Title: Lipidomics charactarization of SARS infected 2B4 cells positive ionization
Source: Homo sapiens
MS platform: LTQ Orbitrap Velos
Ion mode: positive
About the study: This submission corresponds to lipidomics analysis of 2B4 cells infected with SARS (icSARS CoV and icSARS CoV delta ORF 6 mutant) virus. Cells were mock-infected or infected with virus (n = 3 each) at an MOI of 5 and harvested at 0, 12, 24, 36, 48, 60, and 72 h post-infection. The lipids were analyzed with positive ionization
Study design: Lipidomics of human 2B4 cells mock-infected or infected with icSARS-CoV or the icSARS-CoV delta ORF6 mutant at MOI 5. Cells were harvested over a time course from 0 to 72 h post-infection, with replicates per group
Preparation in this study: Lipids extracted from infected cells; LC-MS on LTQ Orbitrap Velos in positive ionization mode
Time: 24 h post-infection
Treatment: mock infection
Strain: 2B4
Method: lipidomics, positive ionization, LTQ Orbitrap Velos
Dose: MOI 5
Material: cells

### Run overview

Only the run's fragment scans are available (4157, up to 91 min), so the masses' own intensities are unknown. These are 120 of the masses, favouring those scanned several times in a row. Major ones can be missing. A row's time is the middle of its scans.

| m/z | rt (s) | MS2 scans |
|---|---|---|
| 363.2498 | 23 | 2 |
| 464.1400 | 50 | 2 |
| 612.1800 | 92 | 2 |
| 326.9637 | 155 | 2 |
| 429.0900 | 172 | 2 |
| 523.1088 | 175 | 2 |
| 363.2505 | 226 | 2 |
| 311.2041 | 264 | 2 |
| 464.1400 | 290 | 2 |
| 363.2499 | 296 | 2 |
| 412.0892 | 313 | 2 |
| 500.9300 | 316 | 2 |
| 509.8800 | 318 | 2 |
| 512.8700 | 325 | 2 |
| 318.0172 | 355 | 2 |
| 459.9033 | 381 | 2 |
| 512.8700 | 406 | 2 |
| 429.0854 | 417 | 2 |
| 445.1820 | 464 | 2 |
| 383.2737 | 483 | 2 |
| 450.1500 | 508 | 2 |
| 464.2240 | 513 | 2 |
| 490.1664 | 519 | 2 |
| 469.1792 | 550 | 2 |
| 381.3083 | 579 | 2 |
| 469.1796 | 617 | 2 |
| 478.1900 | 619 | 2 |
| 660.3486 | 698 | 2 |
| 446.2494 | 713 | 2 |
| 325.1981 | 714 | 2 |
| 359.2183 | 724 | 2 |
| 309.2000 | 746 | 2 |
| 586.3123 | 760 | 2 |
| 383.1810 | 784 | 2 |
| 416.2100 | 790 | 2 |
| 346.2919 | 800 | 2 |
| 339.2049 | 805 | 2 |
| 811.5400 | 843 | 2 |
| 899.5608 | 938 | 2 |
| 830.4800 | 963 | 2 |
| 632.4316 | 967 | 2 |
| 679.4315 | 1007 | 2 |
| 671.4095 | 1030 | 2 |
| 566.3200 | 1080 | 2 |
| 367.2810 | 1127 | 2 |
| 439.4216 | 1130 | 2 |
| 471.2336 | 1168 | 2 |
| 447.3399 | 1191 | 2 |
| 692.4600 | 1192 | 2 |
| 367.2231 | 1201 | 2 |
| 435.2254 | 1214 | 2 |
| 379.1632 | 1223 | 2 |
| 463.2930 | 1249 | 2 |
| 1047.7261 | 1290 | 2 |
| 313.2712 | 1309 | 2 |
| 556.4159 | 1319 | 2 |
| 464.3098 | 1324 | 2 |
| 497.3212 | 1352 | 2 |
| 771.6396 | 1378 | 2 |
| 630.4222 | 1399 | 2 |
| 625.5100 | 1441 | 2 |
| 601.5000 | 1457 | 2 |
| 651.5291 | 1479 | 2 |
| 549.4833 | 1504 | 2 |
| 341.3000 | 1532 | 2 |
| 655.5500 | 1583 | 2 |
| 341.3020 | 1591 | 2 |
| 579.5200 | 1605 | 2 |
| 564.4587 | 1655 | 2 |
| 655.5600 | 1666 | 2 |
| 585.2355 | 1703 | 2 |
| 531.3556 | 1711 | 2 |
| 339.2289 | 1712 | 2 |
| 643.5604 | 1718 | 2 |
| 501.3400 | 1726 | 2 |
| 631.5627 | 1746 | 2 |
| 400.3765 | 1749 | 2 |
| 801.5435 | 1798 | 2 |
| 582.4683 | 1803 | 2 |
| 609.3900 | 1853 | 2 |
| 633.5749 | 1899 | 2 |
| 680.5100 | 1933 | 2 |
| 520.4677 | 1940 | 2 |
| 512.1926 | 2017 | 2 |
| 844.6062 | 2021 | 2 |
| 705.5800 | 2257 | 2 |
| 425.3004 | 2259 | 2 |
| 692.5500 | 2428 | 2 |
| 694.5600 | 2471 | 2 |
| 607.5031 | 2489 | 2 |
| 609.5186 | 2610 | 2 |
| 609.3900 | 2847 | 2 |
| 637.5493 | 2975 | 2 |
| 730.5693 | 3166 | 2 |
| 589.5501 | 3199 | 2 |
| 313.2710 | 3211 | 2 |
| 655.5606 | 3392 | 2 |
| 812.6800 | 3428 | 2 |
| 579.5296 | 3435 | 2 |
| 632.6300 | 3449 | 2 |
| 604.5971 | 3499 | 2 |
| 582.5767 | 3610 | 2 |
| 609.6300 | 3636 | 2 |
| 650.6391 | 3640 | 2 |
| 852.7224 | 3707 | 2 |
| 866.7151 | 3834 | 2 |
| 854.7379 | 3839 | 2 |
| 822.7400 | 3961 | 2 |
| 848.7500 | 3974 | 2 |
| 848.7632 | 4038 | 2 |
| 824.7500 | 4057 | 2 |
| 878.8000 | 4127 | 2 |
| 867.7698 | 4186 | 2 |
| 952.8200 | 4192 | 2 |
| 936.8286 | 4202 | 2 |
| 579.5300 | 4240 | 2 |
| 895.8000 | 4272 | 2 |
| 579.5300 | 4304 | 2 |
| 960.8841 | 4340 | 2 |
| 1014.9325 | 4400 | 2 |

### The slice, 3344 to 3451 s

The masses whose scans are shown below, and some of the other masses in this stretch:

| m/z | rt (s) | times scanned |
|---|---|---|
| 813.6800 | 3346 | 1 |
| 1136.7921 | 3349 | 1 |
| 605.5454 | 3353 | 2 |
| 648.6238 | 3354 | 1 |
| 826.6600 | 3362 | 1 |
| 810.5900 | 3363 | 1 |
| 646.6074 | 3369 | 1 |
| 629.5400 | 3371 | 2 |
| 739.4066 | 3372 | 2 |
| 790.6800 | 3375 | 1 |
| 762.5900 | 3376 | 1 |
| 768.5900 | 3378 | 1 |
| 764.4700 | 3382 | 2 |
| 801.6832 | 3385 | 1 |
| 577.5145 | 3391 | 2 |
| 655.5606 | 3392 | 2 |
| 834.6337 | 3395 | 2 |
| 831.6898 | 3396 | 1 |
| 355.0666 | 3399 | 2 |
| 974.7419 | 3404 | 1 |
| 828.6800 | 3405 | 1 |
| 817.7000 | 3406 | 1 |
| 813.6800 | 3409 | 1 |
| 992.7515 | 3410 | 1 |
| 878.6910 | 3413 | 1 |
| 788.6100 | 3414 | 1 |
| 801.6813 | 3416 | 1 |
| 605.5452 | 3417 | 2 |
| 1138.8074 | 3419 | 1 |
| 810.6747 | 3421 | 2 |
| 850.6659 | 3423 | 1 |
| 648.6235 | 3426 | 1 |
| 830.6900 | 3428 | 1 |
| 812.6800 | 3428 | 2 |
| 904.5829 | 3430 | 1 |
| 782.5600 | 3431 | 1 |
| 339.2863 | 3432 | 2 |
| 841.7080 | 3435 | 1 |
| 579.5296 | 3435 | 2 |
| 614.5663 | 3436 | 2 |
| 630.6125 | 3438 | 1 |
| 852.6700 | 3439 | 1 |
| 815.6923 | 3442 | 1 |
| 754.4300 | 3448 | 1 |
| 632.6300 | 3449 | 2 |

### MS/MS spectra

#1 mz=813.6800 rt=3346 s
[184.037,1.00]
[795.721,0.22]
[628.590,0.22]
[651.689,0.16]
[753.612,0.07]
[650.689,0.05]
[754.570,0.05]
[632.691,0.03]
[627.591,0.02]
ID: A weak lead: SM 42:2;O2, C47H93N2O6P, [M+H]+. This scan alone may not settle the call. (p = 0.60).
Fragment ions:
  184.037: C11H6NO2+
  753.612: C45H86O6P+ (C2H8N2 lost)

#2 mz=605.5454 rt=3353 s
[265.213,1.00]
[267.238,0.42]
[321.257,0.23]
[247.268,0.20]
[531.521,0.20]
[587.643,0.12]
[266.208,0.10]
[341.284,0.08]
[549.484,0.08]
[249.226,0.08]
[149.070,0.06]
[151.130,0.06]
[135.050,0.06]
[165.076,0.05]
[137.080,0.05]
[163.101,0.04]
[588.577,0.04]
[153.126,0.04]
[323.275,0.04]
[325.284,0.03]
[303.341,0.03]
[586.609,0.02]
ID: Best ion formula, uncertain: C39H73O4+.

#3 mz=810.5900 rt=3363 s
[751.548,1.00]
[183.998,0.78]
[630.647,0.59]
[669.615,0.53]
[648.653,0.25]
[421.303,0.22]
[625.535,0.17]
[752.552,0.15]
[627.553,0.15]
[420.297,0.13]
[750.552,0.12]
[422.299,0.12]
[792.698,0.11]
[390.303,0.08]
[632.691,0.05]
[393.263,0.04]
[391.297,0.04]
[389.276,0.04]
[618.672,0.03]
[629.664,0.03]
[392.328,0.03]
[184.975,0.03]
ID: Best ion formula, uncertain: C46H85NO8P+. This scan alone may not settle the call. (p = 0.57).
Fragment ions:
  421.303: C22H46O5P+
  422.299: C21H45NO5P+
  630.647: C43H84NO+
  669.615: C45H81O3+
  750.552: C44H79O7P+•
  751.548: C43H78NO7P+•

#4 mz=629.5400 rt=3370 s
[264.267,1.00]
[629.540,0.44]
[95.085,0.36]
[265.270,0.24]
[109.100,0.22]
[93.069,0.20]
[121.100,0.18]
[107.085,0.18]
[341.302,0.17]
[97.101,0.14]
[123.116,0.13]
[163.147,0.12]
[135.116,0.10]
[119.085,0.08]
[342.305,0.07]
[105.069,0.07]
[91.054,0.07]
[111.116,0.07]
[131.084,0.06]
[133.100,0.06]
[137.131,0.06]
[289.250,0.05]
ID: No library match. Ranked ion formulas (unconfirmed): C36H73N2O6+ 0.43. Low-mass fragments fit 163.147 C12H19+, 137.131 C10H17+, 135.116 C10H15+, 133.100 C10H13+, 131.084 C10H11+, 123.116 C9H15+, 121.100 C9H13+, 119.085 C9H11+, 111.116 C8H15+, 109.100 C8H13+, 107.085 C8H11+, 105.069 C8H9+, 97.101 C7H13+, 95.085 C7H11+, 93.069 C7H9+, 91.054 C7H7+.

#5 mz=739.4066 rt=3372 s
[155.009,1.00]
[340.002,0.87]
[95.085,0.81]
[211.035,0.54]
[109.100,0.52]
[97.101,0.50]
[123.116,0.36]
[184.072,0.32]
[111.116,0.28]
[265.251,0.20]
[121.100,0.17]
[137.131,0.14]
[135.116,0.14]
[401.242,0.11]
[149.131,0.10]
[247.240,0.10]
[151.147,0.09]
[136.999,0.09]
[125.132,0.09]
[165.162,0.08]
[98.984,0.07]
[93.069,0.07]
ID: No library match. No formula scored well. Low-mass fragments fit 165.162 C12H21+, 151.147 C11H19+, 149.131 C11H17+, 137.131 C10H17+, 135.116 C10H15+, 125.132 C9H17+, 123.116 C9H15+, 121.100 C9H13+, 111.116 C8H15+, 109.100 C8H13+, 97.101 C7H13+, 95.085 C7H11+, 93.069 C7H9+.

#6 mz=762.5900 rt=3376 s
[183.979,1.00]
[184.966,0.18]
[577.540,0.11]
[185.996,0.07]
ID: A weak lead: PC 34:0, C42H84NO8P, [M+H]+. This scan alone may not settle the call. (p = 0.68)

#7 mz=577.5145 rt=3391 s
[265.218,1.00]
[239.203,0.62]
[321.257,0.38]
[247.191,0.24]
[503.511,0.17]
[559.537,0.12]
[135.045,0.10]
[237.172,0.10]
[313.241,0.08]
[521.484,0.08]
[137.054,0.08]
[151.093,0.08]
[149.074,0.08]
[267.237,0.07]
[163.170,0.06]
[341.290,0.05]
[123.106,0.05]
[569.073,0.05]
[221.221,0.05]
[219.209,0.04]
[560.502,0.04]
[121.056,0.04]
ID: The ion is C37H69O4+. This scan alone may not settle the call.

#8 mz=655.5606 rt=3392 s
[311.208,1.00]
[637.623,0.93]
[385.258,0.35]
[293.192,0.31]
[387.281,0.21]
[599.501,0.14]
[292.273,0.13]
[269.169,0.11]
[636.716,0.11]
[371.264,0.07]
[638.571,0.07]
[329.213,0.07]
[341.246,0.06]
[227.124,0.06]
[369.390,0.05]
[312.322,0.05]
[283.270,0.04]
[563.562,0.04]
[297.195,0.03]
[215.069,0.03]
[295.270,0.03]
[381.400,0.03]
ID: The ion is C43H75O4+. This scan alone may not settle the call. Much of the strong signal is not assigned to this ion.

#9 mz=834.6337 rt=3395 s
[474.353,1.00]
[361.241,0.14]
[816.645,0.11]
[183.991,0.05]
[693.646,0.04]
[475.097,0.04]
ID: The ion is C49H89NO7P+. (p = 0.91). Likely class: Glycerophospholipids. This scan alone may not settle the call.
Fragment ions:
  474.353: C29H48NO4+
  693.646: C48H85O2+

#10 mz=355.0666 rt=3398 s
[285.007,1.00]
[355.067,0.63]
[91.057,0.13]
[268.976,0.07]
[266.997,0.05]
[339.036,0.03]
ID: Likely siloxane background ion. (p = 0.95)

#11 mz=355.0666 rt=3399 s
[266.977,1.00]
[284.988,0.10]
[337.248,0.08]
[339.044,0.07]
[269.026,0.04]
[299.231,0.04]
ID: Likely siloxane background ion. This scan alone may not settle the call. (p = 0.93)

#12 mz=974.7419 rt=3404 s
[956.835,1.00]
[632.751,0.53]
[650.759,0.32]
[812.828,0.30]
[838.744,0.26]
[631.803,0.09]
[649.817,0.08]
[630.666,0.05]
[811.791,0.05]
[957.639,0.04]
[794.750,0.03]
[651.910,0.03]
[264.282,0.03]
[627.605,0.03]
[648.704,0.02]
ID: Best ion formula, uncertain: C54H104NO13+. This scan alone may not settle the call. Much of the strong signal is not assigned to this ion.

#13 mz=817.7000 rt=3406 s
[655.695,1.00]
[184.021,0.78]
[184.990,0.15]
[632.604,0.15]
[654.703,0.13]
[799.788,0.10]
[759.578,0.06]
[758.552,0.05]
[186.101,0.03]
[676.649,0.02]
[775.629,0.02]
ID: A weak lead: SM 42:1;O2, C47H95N2O6P, [M+H]+. The selected precursor is its M+2 isotope peak. (p = 0.51)

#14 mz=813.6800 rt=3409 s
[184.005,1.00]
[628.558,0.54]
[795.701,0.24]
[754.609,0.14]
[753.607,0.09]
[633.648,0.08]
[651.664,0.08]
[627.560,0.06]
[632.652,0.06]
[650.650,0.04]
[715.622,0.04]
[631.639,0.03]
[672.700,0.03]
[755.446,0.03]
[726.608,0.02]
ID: A weak lead: SM 42:2;O2, C47H93N2O6P, [M+H]+. This scan alone may not settle the call. (p = 0.58).
Fragment ions:
  633.648: C43H85O2+
  753.607: C45H86O6P+ (C2H8N2 lost)

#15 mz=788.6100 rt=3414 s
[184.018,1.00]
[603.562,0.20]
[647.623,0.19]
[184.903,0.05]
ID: Best ion formula, uncertain: C44H87NO8P+. This scan alone may not settle the call. Much of the strong signal is not assigned to this ion.

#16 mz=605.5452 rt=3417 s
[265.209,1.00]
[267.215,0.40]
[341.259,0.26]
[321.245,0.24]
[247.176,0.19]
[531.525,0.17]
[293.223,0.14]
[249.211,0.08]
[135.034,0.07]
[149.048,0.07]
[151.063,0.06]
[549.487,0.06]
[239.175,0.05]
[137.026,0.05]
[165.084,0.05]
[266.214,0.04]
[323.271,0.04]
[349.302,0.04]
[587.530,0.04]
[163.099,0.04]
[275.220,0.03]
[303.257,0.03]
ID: The ion is C39H73O4+. This scan alone may not settle the call.

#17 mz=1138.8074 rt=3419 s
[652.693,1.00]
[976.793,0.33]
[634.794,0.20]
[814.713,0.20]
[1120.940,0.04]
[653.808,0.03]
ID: Best ion formula, uncertain: C60H116NO18+. This scan alone may not settle the call. (p = 0.70).
Fragment ions:
  652.693: C43H90NO2+
  976.793: C55H110NO12+

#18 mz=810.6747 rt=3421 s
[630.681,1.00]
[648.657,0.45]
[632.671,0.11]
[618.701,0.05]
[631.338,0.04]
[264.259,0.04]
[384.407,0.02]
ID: The ion is C48H92NO8+. This scan alone may not settle the call.

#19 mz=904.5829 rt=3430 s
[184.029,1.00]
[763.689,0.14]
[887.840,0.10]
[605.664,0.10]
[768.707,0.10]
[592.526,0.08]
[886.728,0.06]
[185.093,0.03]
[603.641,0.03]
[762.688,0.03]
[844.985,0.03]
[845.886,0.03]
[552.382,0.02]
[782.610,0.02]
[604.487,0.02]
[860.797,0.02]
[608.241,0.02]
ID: Best ion formula, uncertain: C47H87NO13P+. (p = 0.55).
Fragment ions:
  592.526: C37H70NO4+

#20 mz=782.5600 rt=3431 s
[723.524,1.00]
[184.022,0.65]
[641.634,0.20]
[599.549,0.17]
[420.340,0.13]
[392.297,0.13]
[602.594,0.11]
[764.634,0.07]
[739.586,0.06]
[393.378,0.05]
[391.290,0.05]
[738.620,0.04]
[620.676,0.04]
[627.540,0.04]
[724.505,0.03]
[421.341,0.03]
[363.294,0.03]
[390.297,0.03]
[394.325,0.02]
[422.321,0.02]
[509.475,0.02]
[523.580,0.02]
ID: Best ion formula, uncertain: C42H82NNaO8P+. (p = 0.87). Likely class: Glycerophospholipids. This scan alone may not settle the call.
Fragment ions:
  184.022: C7H6NO5+
  420.340: C24H47NNaO3+
  599.549: C37H76O3P+

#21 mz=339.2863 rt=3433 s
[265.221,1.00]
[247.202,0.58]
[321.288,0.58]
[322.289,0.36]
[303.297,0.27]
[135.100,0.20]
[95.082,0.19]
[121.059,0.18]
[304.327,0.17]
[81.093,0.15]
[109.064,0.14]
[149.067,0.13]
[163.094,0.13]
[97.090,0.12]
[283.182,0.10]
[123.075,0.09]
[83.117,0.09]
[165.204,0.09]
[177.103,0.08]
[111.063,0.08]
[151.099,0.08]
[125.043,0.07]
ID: The ion is C21H39O3+. This scan alone may not settle the call. Much of the strong signal is not assigned to this ion.

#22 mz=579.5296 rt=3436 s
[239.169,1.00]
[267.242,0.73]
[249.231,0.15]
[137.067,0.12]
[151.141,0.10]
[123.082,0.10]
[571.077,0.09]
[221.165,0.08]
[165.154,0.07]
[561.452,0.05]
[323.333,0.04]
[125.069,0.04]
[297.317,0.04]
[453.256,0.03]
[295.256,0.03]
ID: The ion is C37H71O4+. This scan alone may not settle the call.

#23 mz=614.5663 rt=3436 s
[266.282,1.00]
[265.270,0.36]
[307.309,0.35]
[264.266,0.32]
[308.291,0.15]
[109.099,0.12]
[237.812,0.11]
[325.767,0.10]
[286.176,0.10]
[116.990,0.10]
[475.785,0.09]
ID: Best ion formula, uncertain: C37H76NO5+. This scan alone may not settle the call. (p = 0.72).
Fragment ions:
  264.266: C18H34N+
  266.282: C18H36N+

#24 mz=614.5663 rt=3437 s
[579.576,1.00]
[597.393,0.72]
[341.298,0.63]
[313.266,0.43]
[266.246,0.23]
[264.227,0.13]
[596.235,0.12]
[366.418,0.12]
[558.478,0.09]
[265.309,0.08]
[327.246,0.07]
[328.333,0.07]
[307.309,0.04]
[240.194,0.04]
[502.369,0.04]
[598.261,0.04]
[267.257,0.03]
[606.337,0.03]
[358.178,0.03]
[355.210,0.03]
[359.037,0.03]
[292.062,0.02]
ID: Best ion formula, uncertain: C37H76NO5+.

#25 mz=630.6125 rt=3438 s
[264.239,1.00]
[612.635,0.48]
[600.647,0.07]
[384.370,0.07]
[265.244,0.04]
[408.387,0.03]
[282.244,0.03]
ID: Best ion formula, uncertain: C42H80NO2+. This scan alone may not settle the call. Much of the strong signal is not assigned to this ion.

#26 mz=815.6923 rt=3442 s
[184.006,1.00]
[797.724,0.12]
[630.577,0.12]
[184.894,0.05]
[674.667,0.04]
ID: Best ion formula, uncertain: C47H96N2O6P+. This scan alone may not settle the call.

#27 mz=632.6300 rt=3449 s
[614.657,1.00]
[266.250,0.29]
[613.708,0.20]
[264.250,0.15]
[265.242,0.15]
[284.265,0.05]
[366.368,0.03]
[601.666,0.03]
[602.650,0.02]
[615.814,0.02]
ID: The ion is C42H82NO2+. This scan alone may not settle the call. Much of the strong signal is not assigned to this ion.

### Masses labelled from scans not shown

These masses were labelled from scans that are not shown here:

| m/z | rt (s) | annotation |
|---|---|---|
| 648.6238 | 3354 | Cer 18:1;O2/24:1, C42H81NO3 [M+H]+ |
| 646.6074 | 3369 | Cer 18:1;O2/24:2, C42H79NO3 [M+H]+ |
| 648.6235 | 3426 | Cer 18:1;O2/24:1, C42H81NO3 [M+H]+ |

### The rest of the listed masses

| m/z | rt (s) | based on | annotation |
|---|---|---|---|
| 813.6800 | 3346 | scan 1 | tentatively SM 42:2;O2, C47H93N2O6P [M+H]+ |
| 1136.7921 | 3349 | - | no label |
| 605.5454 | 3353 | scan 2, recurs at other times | tentatively C39H73O4+ (perhaps background, or a peak's tail) |
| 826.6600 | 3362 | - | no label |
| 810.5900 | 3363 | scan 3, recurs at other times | tentatively C46H85NO8P+ (perhaps background, or a peak's tail) |
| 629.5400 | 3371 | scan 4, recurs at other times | no label (perhaps background, or a peak's tail) |
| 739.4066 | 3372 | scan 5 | no label |
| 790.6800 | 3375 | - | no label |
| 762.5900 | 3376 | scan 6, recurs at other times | tentatively PC 34:0, C42H84NO8P [M+H]+ (perhaps background, or a peak's tail) |
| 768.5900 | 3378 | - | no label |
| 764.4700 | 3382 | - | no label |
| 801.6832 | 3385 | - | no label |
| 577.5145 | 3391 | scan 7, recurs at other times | probably C37H69O4+ (perhaps background, or a peak's tail) |
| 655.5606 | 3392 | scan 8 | probably C43H75O4+ (the spectrum may be mixed) |
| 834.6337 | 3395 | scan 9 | probably C49H89NO7P+ |
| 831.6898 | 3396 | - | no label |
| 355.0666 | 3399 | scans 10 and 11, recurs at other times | probably a siloxane background ion (perhaps background, or a peak's tail) |
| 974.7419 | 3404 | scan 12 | tentatively C54H104NO13+ (the spectrum may be mixed) |
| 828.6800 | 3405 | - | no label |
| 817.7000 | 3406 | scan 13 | perhaps an isotope peak of C47H96N2O6P+ |
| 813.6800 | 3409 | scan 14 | tentatively SM 42:2;O2, C47H93N2O6P [M+H]+ |
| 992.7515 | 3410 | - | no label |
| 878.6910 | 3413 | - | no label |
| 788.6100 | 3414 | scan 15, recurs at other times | tentatively C44H87NO8P+ (the spectrum may be mixed) (perhaps background, or a peak's tail) |
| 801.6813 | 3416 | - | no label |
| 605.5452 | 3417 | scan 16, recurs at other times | probably C39H73O4+ (perhaps background, or a peak's tail) |
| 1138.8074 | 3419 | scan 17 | tentatively C60H116NO18+ |
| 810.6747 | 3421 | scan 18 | probably C48H92NO8+ |
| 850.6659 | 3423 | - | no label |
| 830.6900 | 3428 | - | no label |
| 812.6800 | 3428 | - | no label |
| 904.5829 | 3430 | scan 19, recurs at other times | tentatively C47H87NO13P+ (perhaps background, or a peak's tail) |
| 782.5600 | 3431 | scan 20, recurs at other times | tentatively C42H82NNaO8P+ (perhaps background, or a peak's tail) |
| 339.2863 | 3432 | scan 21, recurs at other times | probably C21H39O3+ (the spectrum may be mixed) (perhaps background, or a peak's tail) |
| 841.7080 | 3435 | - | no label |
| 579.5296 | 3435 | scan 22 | probably C37H71O4+ |
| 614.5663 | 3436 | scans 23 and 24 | tentatively C37H76NO5+ |
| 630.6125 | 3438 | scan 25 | tentatively C42H80NO2+ (the spectrum may be mixed) |
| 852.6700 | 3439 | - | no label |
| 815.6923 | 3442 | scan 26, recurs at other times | tentatively C47H96N2O6P+ (perhaps background, or a peak's tail) |
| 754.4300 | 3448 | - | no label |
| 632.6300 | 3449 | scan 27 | probably C42H82NO2+ (the spectrum may be mixed) |